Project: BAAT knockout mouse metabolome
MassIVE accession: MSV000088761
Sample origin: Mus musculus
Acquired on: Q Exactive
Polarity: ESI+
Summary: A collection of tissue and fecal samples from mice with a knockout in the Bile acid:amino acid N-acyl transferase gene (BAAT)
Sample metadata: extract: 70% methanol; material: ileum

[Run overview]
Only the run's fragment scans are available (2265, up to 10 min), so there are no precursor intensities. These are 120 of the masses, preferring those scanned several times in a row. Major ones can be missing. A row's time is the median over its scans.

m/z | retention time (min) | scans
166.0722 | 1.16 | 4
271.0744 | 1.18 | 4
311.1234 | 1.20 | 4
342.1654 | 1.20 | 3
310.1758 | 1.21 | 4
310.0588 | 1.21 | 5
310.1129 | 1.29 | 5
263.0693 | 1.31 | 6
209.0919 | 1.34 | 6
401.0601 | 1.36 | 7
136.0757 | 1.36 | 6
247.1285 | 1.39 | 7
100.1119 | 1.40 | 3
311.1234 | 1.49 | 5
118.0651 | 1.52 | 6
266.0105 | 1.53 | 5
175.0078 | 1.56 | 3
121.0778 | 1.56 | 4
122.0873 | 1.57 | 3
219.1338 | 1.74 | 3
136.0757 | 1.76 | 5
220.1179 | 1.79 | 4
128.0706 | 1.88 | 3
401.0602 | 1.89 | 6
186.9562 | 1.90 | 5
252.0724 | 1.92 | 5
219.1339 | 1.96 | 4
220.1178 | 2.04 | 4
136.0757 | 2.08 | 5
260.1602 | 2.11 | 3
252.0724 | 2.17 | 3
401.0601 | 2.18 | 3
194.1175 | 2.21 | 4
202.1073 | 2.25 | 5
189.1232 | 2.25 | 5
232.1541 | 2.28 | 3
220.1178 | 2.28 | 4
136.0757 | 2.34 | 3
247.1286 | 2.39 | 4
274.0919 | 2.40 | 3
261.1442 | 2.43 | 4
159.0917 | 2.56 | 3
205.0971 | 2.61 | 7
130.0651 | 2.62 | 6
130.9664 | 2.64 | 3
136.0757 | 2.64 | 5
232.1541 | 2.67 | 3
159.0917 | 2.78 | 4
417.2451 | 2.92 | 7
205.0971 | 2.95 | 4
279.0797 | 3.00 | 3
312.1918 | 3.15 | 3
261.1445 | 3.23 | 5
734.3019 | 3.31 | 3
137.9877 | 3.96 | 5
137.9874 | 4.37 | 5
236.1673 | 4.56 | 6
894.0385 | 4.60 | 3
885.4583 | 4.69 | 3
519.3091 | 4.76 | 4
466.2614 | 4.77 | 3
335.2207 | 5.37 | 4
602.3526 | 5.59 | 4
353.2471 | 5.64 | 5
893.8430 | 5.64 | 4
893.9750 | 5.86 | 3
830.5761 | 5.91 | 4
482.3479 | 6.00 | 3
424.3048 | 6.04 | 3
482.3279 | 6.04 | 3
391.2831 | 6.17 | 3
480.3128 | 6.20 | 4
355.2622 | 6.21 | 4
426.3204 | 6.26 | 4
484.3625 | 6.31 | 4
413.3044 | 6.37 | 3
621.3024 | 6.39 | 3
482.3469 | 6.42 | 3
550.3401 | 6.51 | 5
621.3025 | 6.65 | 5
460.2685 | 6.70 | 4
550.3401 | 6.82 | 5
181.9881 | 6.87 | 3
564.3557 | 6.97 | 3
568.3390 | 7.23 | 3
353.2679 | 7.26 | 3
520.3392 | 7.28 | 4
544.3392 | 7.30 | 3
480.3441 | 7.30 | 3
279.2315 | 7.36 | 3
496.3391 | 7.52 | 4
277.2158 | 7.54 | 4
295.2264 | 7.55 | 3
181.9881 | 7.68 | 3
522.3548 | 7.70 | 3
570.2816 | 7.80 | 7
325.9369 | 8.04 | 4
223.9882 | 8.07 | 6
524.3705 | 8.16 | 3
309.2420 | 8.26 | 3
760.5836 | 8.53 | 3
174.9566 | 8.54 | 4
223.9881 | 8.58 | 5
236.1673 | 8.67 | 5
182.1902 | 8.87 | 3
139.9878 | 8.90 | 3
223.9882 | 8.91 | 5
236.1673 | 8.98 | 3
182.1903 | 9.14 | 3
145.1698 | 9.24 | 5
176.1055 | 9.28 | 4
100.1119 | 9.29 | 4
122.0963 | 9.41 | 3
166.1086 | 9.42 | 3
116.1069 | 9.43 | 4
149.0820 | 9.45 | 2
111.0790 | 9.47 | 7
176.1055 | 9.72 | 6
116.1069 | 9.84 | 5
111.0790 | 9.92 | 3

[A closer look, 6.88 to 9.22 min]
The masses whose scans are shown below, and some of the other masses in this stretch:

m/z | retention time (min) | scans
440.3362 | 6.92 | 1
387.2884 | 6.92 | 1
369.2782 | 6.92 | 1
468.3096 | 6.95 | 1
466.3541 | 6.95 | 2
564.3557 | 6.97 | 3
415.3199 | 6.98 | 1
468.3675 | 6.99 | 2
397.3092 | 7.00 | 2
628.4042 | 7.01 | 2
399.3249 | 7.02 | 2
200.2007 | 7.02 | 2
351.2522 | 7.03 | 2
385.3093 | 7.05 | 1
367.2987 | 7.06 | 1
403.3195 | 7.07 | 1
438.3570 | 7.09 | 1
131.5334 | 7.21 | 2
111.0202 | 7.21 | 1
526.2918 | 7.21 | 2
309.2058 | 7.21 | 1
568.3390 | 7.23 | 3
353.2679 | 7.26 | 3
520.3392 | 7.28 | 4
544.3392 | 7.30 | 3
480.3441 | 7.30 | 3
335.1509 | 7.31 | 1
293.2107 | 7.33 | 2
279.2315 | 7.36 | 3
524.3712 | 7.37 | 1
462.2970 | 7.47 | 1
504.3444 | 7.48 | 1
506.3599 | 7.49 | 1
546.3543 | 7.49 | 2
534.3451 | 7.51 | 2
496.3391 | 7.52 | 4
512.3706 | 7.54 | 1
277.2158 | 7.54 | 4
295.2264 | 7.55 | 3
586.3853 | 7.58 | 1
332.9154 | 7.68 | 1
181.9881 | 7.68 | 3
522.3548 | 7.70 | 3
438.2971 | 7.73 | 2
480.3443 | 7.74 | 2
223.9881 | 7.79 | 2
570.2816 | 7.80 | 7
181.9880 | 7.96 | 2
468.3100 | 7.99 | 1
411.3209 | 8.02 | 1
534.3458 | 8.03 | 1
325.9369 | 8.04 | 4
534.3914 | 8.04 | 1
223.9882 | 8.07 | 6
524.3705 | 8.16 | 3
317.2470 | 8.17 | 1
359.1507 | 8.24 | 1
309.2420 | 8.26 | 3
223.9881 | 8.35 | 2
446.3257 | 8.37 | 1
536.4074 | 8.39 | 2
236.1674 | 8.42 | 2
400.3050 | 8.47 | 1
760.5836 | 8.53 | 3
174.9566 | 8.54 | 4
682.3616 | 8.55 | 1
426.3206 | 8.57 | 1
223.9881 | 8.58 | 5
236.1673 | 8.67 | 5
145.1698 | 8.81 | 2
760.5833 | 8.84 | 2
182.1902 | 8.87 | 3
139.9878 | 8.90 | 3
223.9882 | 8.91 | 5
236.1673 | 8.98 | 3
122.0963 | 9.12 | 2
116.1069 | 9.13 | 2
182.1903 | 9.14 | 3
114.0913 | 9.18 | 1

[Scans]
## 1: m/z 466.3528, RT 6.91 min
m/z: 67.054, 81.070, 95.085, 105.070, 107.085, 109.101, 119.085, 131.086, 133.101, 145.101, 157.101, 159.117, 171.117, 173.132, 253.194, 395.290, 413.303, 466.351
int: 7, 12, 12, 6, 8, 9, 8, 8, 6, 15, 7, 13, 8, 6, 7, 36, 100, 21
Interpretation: C27H48NO5+; most likely C27H44O5 as [M+NH4]+. No structure assigned.
Candidates for C27H44O5 [M+NH4]+, with the chance of each:
  7beta,12alpha-Dihydroxy-3-oxo-5beta-cholestan-26-oic acid, CC(CCCC(C)C1CCC2C3C(O)CC4CC(=O)CCC4(C)C3CC(O)C12C)C(=O)O (0.18)
  none of these (0.82)
Fragment ions:
  67.054: C5H7+
  81.070: C6H9+
  95.085: C7H11+
  105.070: C8H9+
  107.085: C8H11+
  109.101: C8H13+
  119.085: C9H11+
  131.086: C10H11+
  133.101: C10H13+
  145.101: C11H13+
  157.101: C12H13+
  159.117: C12H15+
  171.117: C13H15+
  173.132: C13H17+
  253.194: C19H25+
  413.303: C27H41O3+
  466.351: C27H48NO5+ precursor

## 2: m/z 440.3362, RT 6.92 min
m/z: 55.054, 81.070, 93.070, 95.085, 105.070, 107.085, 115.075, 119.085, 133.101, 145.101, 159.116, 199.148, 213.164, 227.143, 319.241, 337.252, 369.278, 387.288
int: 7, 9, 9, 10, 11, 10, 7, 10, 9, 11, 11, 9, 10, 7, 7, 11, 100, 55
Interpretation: Composition C25H46NO5+; not identified further.
Fragment ions:
  55.054: C4H7+
  81.070: C6H9+
  93.070: C7H9+
  95.085: C7H11+
  105.070: C8H9+
  107.085: C8H11+
  115.075: C6H11O2+
  119.085: C9H11+
  133.101: C10H13+
  145.101: C11H13+
  159.116: C12H15+
  199.148: C15H19+
  213.164: C16H21+
  227.143: C16H19O+
  337.252: C24H33O+
  369.278: C25H37O2+
  387.288: C25H39O3+

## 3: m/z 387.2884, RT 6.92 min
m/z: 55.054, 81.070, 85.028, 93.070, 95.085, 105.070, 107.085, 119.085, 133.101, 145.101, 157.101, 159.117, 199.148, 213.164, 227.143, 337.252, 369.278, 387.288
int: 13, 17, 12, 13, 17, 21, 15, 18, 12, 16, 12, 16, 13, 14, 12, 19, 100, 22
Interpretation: Composition C25H39O3+; not identified further. Class: Steroids and steroid derivatives.
Fragment ions:
  55.054: C4H7+
  81.070: C6H9+
  85.028: C4H5O2+
  93.070: C7H9+
  95.085: C7H11+
  105.070: C8H9+
  107.085: C8H11+
  119.085: C9H11+
  133.101: C10H13+
  145.101: C11H13+
  157.101: C12H13+
  159.117: C12H15+
  199.148: C15H19+
  213.164: C16H21+
  227.143: C16H19O+
  337.252: C24H33O+
  369.278: C25H37O2+
  387.288: C25H39O3+ precursor

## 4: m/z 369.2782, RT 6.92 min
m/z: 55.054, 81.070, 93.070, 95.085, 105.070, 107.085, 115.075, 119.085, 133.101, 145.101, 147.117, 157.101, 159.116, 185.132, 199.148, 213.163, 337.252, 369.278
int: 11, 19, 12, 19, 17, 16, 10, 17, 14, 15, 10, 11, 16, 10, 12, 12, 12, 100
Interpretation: Composition C25H37O2+; not identified further.
Fragment ions:
  55.054: C4H7+
  81.070: C6H9+
  93.070: C7H9+
  95.085: C7H11+
  105.070: C8H9+
  107.085: C8H11+
  115.075: C6H11O2+
  119.085: C9H11+
  133.101: C10H13+
  145.101: C11H13+
  147.117: C11H15+
  157.101: C12H13+
  159.116: C12H15+
  185.132: C14H17+
  199.148: C15H19+
  213.163: C16H21+
  337.252: C24H33O+
  369.278: C25H37O2+ precursor

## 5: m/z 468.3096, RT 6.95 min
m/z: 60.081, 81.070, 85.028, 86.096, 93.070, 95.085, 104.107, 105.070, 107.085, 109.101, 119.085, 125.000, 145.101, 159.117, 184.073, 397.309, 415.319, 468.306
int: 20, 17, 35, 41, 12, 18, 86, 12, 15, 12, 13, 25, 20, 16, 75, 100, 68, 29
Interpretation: Composition C22H47NO7P+; not identified further.
Fragment ions:
  60.081: C3H10N+
  81.070: C6H9+
  85.028: C4H5O2+
  86.096: C5H12N+
  93.070: C7H9+
  95.085: C7H11+
  104.107: C5H14NO+
  105.070: C8H9+
  107.085: C8H11+
  109.101: C8H13+
  119.085: C9H11+
  125.000: C2H6O4P+
  145.101: C11H13+
  159.117: C12H15+
  184.073: C5H15NO4P+
  468.306: C22H47NO7P+ precursor

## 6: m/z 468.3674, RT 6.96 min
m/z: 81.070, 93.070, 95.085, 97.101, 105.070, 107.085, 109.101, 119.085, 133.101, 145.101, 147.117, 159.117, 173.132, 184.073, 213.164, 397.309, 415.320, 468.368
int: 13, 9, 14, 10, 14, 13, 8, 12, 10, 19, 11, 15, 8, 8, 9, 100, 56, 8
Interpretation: Composition C27H50NO5+; not identified further.
Fragment ions:
  81.070: C6H9+
  93.070: C7H9+
  95.085: C7H11+
  97.101: C7H13+
  105.070: C8H9+
  107.085: C8H11+
  109.101: C8H13+
  119.085: C9H11+
  133.101: C10H13+
  145.101: C11H13+
  147.117: C11H15+
  159.117: C12H15+
  173.132: C13H17+
  213.164: C16H21+
  397.309: C27H41O2+
  415.320: C27H43O3+
  468.368: C27H50NO5+ precursor

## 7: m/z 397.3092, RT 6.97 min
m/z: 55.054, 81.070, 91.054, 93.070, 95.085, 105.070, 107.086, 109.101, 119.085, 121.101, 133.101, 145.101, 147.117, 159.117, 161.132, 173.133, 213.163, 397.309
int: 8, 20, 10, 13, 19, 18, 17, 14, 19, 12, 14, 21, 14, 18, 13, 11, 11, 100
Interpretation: Composition C27H41O2+; not identified further.
Fragment ions:
  55.054: C4H7+
  81.070: C6H9+
  91.054: C7H7+
  93.070: C7H9+
  95.085: C7H11+
  105.070: C8H9+
  107.086: C8H11+
  109.101: C8H13+
  119.085: C9H11+
  121.101: C9H13+
  133.101: C10H13+
  145.101: C11H13+
  147.117: C11H15+
  159.117: C12H15+
  161.132: C12H17+
  173.133: C13H17+
  213.163: C16H21+
  397.309: C27H41O2+ precursor

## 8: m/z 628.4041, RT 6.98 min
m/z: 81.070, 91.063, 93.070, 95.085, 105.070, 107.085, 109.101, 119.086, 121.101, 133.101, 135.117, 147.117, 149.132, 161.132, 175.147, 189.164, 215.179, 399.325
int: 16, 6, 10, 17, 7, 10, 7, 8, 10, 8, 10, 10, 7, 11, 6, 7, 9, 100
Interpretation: C33H58NO10+; most likely C33H54O10 as [M+NH4]+. No structure assigned. Class: Steroids and steroid derivatives.
Fragment ions:
  81.070: C6H9+
  93.070: C7H9+
  95.085: C7H11+
  105.070: C8H9+
  107.085: C8H11+
  109.101: C8H13+
  119.086: C9H11+
  121.101: C9H13+
  133.101: C10H13+
  135.117: C10H15+
  147.117: C11H15+
  149.132: C11H17+
  161.132: C12H17+
  175.147: C13H19+
  189.164: C14H21+
  215.179: C16H23+
  399.325: C27H43O2+

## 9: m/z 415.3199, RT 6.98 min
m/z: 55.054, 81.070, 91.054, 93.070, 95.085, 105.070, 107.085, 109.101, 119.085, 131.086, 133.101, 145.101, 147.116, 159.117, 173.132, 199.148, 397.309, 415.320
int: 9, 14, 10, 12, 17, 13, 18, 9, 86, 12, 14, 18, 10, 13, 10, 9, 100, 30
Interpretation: Composition C27H43O3+; not identified further.
Fragment ions:
  55.054: C4H7+
  81.070: C6H9+
  91.054: C7H7+
  93.070: C7H9+
  95.085: C7H11+
  105.070: C8H9+
  107.085: C8H11+
  109.101: C8H13+
  119.085: C9H11+
  131.086: C10H11+
  133.101: C10H13+
  145.101: C11H13+
  147.116: C11H15+
  159.117: C12H15+
  173.132: C13H17+
  199.148: C15H19+
  397.309: C27H41O2+
  415.320: C27H43O3+ precursor

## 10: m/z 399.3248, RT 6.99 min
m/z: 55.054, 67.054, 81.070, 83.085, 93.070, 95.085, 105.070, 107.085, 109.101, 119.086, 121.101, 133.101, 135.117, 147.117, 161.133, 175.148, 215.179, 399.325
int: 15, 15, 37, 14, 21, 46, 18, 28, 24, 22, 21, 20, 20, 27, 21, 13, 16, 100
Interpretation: Level 3: related to the [M+H-2H2O]+ ion of ChenoDeoxyCholic acid, CC(CCC(=O)O)C1CCC2C3C(O)CC4CC(O)CCC4(C)C3CCC12C, with +C3H6 (+42.0470 Da). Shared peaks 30, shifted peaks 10. That gives C27H43O2+. Treat the relationship as a lead only.
Fragment ions:
  55.054: C4H7+
  67.054: C5H7+
  81.070: C6H9+
  83.085: C6H11+
  93.070: C7H9+
  95.085: C7H11+
  105.070: C8H9+
  107.085: C8H11+
  109.101: C8H13+
  119.086: C9H11+
  121.101: C9H13+
  133.101: C10H13+
  135.117: C10H15+
  147.117: C11H15+
  161.133: C12H17+
  175.148: C13H19+
  215.179: C16H23+
  399.325: C27H43O2+ precursor

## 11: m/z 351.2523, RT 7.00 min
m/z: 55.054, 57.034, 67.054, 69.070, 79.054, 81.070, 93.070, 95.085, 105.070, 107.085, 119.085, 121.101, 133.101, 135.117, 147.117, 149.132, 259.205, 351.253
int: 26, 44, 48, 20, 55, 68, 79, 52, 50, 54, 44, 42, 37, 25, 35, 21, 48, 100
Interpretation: Composition C21H35O4+; not identified further.
Fragment ions:
  55.054: C4H7+
  57.034: C3H5O+
  67.054: C5H7+
  69.070: C5H9+
  79.054: C6H7+
  81.070: C6H9+
  93.070: C7H9+
  95.085: C7H11+
  105.070: C8H9+
  107.085: C8H11+
  119.085: C9H11+
  121.101: C9H13+
  133.101: C10H13+
  135.117: C10H15+
  147.117: C11H15+
  149.132: C11H17+
  259.205: C18H27O+
  351.253: C21H35O4+ precursor

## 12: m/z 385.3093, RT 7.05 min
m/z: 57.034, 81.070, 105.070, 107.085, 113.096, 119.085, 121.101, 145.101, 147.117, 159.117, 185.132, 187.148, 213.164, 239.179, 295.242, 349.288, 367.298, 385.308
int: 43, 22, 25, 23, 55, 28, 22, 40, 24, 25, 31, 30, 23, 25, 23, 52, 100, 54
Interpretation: Composition C26H41O2+; not identified further.
Fragment ions:
  57.034: C3H5O+
  81.070: C6H9+
  105.070: C8H9+
  107.085: C8H11+
  113.096: C7H13O+
  119.085: C9H11+
  121.101: C9H13+
  145.101: C11H13+
  147.117: C11H15+
  159.117: C12H15+
  185.132: C14H17+
  187.148: C14H19+
  213.164: C16H21+
  239.179: C18H23+
  295.242: C22H31+
  349.288: C26H37+
  367.298: C26H39O+
  385.308: C26H41O2+ precursor

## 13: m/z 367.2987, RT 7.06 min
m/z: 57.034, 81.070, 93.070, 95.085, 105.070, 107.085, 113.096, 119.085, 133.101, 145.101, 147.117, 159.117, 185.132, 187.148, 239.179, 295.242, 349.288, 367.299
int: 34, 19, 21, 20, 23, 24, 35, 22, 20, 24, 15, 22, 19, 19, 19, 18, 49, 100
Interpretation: Composition C26H39O+; not identified further. Class: Steroids and steroid derivatives.
Fragment ions:
  57.034: C3H5O+
  81.070: C6H9+
  93.070: C7H9+
  95.085: C7H11+
  105.070: C8H9+
  107.085: C8H11+
  113.096: C7H13O+
  119.085: C9H11+
  133.101: C10H13+
  145.101: C11H13+
  147.117: C11H15+
  159.117: C12H15+
  185.132: C14H17+
  187.148: C14H19+
  239.179: C18H23+
  295.242: C22H31+
  349.288: C26H37+
  367.299: C26H39O+ precursor

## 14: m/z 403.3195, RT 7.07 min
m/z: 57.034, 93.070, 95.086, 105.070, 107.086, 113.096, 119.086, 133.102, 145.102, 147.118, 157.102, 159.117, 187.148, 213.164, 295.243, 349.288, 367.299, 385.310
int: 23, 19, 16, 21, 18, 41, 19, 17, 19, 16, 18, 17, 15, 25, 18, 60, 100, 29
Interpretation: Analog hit: 2alpha,3beta,12alpha,21,24(R),25-Hexahydroxylanost-8-ene | CC(C)(O)C(O)CCC(CO)C1CCC2(C)C3=C(CC(O)C12C)C1(C)CC(O)C(O)C(C)(C)C1CC3 | [M+H-H2O]+ | delta -88.0524 | -C4H8O2. (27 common, 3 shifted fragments) That gives C26H43O3+. The scaffold is a hypothesis.
Fragment ions:
  93.070: C7H9+
  95.086: C7H11+
  105.070: C8H9+
  107.086: C8H11+
  113.096: C7H13O+
  119.086: C9H11+
  133.102: C10H13+
  145.102: C11H13+
  147.118: C11H15+
  157.102: C12H13+
  159.117: C12H15+
  187.148: C14H19+
  213.164: C16H21+
  349.288: C26H37+
  367.299: C26H39O+
  385.310: C26H41O2+

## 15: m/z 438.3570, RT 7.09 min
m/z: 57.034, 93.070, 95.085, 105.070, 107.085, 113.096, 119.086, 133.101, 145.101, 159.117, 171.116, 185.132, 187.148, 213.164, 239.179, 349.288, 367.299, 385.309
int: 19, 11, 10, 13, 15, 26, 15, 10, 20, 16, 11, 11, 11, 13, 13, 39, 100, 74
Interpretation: Composition C26H48NO4+; not identified further.
Fragment ions:
  57.034: C3H5O+
  93.070: C7H9+
  95.085: C7H11+
  105.070: C8H9+
  107.085: C8H11+
  113.096: C7H13O+
  119.086: C9H11+
  133.101: C10H13+
  145.101: C11H13+
  159.117: C12H15+
  171.116: C13H15+
  185.132: C14H17+
  187.148: C14H19+
  213.164: C16H21+
  239.179: C18H23+
  349.288: C26H37+
  367.299: C26H39O+
  385.309: C26H41O2+

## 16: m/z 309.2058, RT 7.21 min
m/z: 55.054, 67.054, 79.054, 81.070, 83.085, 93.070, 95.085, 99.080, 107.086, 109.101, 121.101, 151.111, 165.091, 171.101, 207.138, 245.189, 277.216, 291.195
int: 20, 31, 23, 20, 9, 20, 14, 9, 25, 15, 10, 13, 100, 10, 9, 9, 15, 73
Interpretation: C18H29O4+; most likely C18H28O4 as [M+H]+. No structure assigned.
Fragment ions:
  55.054: C4H7+
  67.054: C5H7+
  79.054: C6H7+
  81.070: C6H9+
  83.085: C6H11+
  93.070: C7H9+
  95.085: C7H11+
  99.080: C6H11O+
  107.086: C8H11+
  109.101: C8H13+
  121.101: C9H13+
  151.111: C10H15O+
  165.091: C10H13O2+
  171.101: C9H15O3+
  207.138: C13H19O2+
  245.189: C17H25O+
  291.195: C18H27O3+

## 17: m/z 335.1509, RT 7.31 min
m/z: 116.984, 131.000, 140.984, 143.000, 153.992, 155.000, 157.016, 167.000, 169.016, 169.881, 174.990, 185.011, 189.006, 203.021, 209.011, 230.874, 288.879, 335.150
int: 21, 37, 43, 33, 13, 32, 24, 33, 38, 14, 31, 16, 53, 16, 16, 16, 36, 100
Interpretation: Probably not a sample metabolite as such: nickel adduct ion, NiC18H29O2+.

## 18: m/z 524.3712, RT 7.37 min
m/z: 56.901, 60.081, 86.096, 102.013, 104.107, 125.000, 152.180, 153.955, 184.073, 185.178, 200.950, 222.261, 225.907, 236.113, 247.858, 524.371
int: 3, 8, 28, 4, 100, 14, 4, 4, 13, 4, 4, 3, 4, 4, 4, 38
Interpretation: C26H55NO7P, [M]+: LPC 18:0 or an isomer (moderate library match).
Fragment ions:
  60.081: C3H10N+
  86.096: C5H12N+
  104.107: C5H14NO+
  125.000: C2H6O4P+
  184.073: C5H15NO4P+
  524.371: C26H55NO7P+ precursor

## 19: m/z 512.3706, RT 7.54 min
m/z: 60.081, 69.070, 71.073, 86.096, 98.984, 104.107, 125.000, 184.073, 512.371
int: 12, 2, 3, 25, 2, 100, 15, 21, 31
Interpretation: Composition C25H55NO7P+; not identified further.
Fragment ions:
  60.081: C3H10N+
  86.096: C5H12N+
  104.107: C5H14NO+
  125.000: C2H6O4P+
  184.073: C5H15NO4P+
  512.371: C25H55NO7P+ precursor

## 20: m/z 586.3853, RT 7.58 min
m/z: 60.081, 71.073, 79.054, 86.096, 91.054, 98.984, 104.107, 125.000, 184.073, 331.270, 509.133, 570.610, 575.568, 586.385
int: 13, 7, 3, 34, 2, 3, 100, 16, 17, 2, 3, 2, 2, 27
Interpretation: A weak lead: LPC 23:4, C31H56NO7P, [M+H]+.
Fragment ions:
  60.081: C3H10N+
  86.096: C5H12N+
  104.107: C5H14NO+
  125.000: C2H6O4P+
  184.073: C5H15NO4P+
  586.385: C31H57NO7P+ precursor

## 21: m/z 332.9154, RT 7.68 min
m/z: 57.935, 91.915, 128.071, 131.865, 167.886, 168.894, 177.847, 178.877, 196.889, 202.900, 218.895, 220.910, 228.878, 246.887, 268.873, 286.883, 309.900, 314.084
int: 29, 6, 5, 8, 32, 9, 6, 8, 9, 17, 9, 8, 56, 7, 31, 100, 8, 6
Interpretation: Likely inorganic or metal-containing ion.

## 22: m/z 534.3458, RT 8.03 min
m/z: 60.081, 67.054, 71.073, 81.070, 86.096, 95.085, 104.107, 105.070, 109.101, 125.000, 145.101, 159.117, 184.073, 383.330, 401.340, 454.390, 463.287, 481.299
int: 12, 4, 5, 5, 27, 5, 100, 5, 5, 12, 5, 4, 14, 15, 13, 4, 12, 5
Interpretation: Composition C27H52NO7S+; not identified further. Class: Steroids and steroid derivatives.
Fragment ions:
  81.070: C6H9+
  95.085: C7H11+
  105.070: C8H9+
  109.101: C8H13+
  145.101: C11H13+
  159.117: C12H15+
  454.390: C27H52NO4+
  463.287: C27H43O4S+
  481.299: C27H45O5S+

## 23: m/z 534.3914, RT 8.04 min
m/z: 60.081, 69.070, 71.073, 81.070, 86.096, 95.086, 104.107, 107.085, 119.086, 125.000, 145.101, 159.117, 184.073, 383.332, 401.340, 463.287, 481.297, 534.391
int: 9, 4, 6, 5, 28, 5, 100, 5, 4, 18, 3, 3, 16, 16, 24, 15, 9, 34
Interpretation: Composition C28H57NO6P+; not identified further.
Fragment ions:
  60.081: C3H10N+
  81.070: C6H9+
  86.096: C5H12N+
  95.086: C7H11+
  104.107: C5H14NO+
  107.085: C8H11+
  125.000: C2H6O4P+
  184.073: C5H15NO4P+
  401.340: C27H45O2+
  534.391: C28H57NO6P+ precursor

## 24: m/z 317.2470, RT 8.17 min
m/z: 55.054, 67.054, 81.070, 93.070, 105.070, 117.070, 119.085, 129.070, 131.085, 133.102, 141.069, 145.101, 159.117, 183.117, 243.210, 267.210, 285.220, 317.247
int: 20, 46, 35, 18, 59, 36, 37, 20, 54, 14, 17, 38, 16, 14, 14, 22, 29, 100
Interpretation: Composition C21H33O2+; not identified further.
Fragment ions:
  55.054: C4H7+
  67.054: C5H7+
  81.070: C6H9+
  93.070: C7H9+
  105.070: C8H9+
  117.070: C9H9+
  119.085: C9H11+
  129.070: C10H9+
  131.085: C10H11+
  133.102: C10H13+
  141.069: C11H9+
  145.101: C11H13+
  159.117: C12H15+
  243.210: C18H27+
  267.210: C20H27+
  285.220: C20H29O+
  317.247: C21H33O2+ precursor

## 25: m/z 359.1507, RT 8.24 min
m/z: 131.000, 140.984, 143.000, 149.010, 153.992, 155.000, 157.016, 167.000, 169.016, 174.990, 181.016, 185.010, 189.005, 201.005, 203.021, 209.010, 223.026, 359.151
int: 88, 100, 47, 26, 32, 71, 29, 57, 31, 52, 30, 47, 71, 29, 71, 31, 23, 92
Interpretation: Likely metal adduct ion.

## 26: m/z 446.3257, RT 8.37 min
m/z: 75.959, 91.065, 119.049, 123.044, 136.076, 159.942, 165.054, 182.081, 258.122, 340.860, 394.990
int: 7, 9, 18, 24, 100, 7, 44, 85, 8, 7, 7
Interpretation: Composition C27H44NO4+; not identified further. Class: Carboxylic acids and derivatives.
Fragment ions:
  119.049: C8H7O+
  123.044: C7H7O2+
  136.076: C8H10NO+
  165.054: C9H9O3+
  182.081: C9H12NO3+

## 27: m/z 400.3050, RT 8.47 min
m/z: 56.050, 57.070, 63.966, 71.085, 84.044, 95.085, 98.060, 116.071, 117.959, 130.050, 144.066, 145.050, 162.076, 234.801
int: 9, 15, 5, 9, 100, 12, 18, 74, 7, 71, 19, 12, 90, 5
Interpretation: C22H42NO5+; most likely C22H41NO5 as [M+H]+. No structure assigned.
Candidates for C22H41NO5 [M+H]+, with the chance of each:
  2-(hexadecanoylamino)-5-methoxy-5-oxopentanoic acid, CCCCCCCCCCCCCCCC(=O)NC(CCC(=O)OC)C(=O)O (0.13)
  aminoadipic acid-C16:0, CCCCCCCCCCCCCCCC(=O)NC(CCCC(=O)O)C(=O)O (in silico) (0.03)
  none of these (0.84)
Fragment ions:
  56.050: C3H6N+
  57.070: C4H9+
  71.085: C5H11+
  84.044: C4H6NO+
  95.085: C7H11+
  98.060: C5H8NO+
  116.071: C5H10NO2+
  130.050: C5H8NO3+
  144.066: C6H10NO3+
  145.050: C6H9O4+
  162.076: C6H12NO4+

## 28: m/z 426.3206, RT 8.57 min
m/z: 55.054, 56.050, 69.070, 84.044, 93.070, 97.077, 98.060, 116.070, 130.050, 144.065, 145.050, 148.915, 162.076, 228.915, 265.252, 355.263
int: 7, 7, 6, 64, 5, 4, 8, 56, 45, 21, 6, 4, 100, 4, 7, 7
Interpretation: Composition C24H44NO5+; not identified further.
Fragment ions:
  55.054: C4H7+
  56.050: C3H6N+
  69.070: C5H9+
  84.044: C4H6NO+
  93.070: C7H9+
  98.060: C5H8NO+
  116.070: C5H10NO2+
  130.050: C5H8NO3+
  144.065: C6H10NO3+
  145.050: C6H9O4+
  162.076: C6H12NO4+
  265.252: C18H33O+
  355.263: C24H35O2+

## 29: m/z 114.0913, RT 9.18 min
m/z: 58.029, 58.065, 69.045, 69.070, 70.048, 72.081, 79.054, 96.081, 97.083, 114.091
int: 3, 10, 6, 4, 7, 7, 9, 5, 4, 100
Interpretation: Composition C6H12NO+; not identified further.
Fragment ions:
  58.029: C2H4NO+
  58.065: C3H8N+
  69.070: C5H9+
  72.081: C4H10N+
  79.054: C6H7+
  96.081: C6H10N+
  114.091: C6H12NO+ precursor

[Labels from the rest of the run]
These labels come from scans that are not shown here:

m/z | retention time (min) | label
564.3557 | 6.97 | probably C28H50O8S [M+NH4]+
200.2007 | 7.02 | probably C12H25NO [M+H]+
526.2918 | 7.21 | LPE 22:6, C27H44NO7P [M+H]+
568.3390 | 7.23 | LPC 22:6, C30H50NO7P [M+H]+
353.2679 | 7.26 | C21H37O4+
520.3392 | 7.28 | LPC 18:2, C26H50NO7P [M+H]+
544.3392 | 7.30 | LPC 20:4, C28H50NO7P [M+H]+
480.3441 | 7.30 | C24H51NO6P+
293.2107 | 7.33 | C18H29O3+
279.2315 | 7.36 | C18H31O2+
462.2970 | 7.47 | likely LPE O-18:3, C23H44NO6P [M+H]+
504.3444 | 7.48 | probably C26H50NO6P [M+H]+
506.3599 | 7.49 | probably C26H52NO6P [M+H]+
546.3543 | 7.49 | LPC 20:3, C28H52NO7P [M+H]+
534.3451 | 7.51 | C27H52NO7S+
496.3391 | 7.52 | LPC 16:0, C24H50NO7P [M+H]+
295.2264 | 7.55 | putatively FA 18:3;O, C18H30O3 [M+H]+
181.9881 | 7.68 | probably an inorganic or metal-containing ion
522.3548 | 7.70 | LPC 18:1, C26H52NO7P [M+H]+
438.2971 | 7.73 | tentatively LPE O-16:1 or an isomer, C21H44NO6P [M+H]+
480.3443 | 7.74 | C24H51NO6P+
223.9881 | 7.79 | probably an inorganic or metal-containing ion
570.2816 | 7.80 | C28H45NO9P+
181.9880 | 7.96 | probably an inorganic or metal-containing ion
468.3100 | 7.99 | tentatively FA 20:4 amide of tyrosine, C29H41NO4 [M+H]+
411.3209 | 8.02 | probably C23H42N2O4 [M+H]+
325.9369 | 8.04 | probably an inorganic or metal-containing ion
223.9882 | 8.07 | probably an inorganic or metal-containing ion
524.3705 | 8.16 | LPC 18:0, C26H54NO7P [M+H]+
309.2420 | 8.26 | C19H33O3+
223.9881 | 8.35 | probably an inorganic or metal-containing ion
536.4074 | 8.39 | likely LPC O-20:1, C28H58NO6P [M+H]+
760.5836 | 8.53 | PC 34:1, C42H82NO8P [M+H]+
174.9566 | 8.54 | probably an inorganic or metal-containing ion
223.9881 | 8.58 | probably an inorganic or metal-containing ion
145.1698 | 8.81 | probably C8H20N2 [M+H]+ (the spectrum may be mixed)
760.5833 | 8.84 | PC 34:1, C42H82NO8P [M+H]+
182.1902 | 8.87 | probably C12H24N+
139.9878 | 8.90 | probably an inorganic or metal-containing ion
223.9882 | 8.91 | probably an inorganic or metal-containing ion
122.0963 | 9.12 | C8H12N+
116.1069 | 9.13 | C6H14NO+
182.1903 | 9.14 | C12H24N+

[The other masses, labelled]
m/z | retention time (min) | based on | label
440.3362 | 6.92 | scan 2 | C25H46NO5+
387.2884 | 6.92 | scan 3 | C25H39O3+
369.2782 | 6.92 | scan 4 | C25H37O2+
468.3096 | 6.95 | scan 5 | C22H47NO7P+
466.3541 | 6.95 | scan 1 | probably C27H44O5 [M+NH4]+
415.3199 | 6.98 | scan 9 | C27H43O3+
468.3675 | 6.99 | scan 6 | C27H50NO5+
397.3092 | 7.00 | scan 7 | C27H41O2+
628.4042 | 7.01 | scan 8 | probably C33H54O10 [M+NH4]+
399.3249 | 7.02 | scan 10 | C27H43O2+
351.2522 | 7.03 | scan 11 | C21H35O4+
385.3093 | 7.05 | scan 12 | C26H41O2+
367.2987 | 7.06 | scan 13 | C26H39O+
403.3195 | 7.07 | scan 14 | C26H43O3+
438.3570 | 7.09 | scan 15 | C26H48NO4+
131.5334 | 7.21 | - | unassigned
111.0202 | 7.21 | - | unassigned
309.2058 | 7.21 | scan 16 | probably C18H28O4 [M+H]+
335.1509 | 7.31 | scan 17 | probably a nickel adduct ion
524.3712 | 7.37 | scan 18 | tentatively LPC 18:0 or an isomer, C26H55NO7P [M]+
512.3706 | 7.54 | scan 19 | C25H55NO7P+
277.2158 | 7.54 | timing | probably [M+H-H2O]+ of the molecule that gives 295.2264 (putatively FA 18:3;O)
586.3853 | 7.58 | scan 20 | tentatively LPC 23:4, C31H56NO7P [M+H]+
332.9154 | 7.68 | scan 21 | probably an inorganic or metal-containing ion
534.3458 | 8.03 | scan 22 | C27H52NO7S+
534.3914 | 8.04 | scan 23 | C28H57NO6P+
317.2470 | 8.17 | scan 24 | C21H33O2+
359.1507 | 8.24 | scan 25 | probably a metal adduct ion
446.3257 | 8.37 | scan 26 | C27H44NO4+
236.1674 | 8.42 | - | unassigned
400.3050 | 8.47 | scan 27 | probably C22H41NO5 [M+H]+
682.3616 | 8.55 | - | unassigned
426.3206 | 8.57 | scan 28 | C24H44NO5+
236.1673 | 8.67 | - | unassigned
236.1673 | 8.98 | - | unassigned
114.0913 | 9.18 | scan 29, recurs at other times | C6H12NO+ (perhaps background, or a peak's tail)

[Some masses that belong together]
- At 7.55 min, 2 masses probably come from one molecule, putatively FA 18:3;O (C18H30O3): 295.2264 [M+H]+ and 277.2158 [M+H-H2O]+.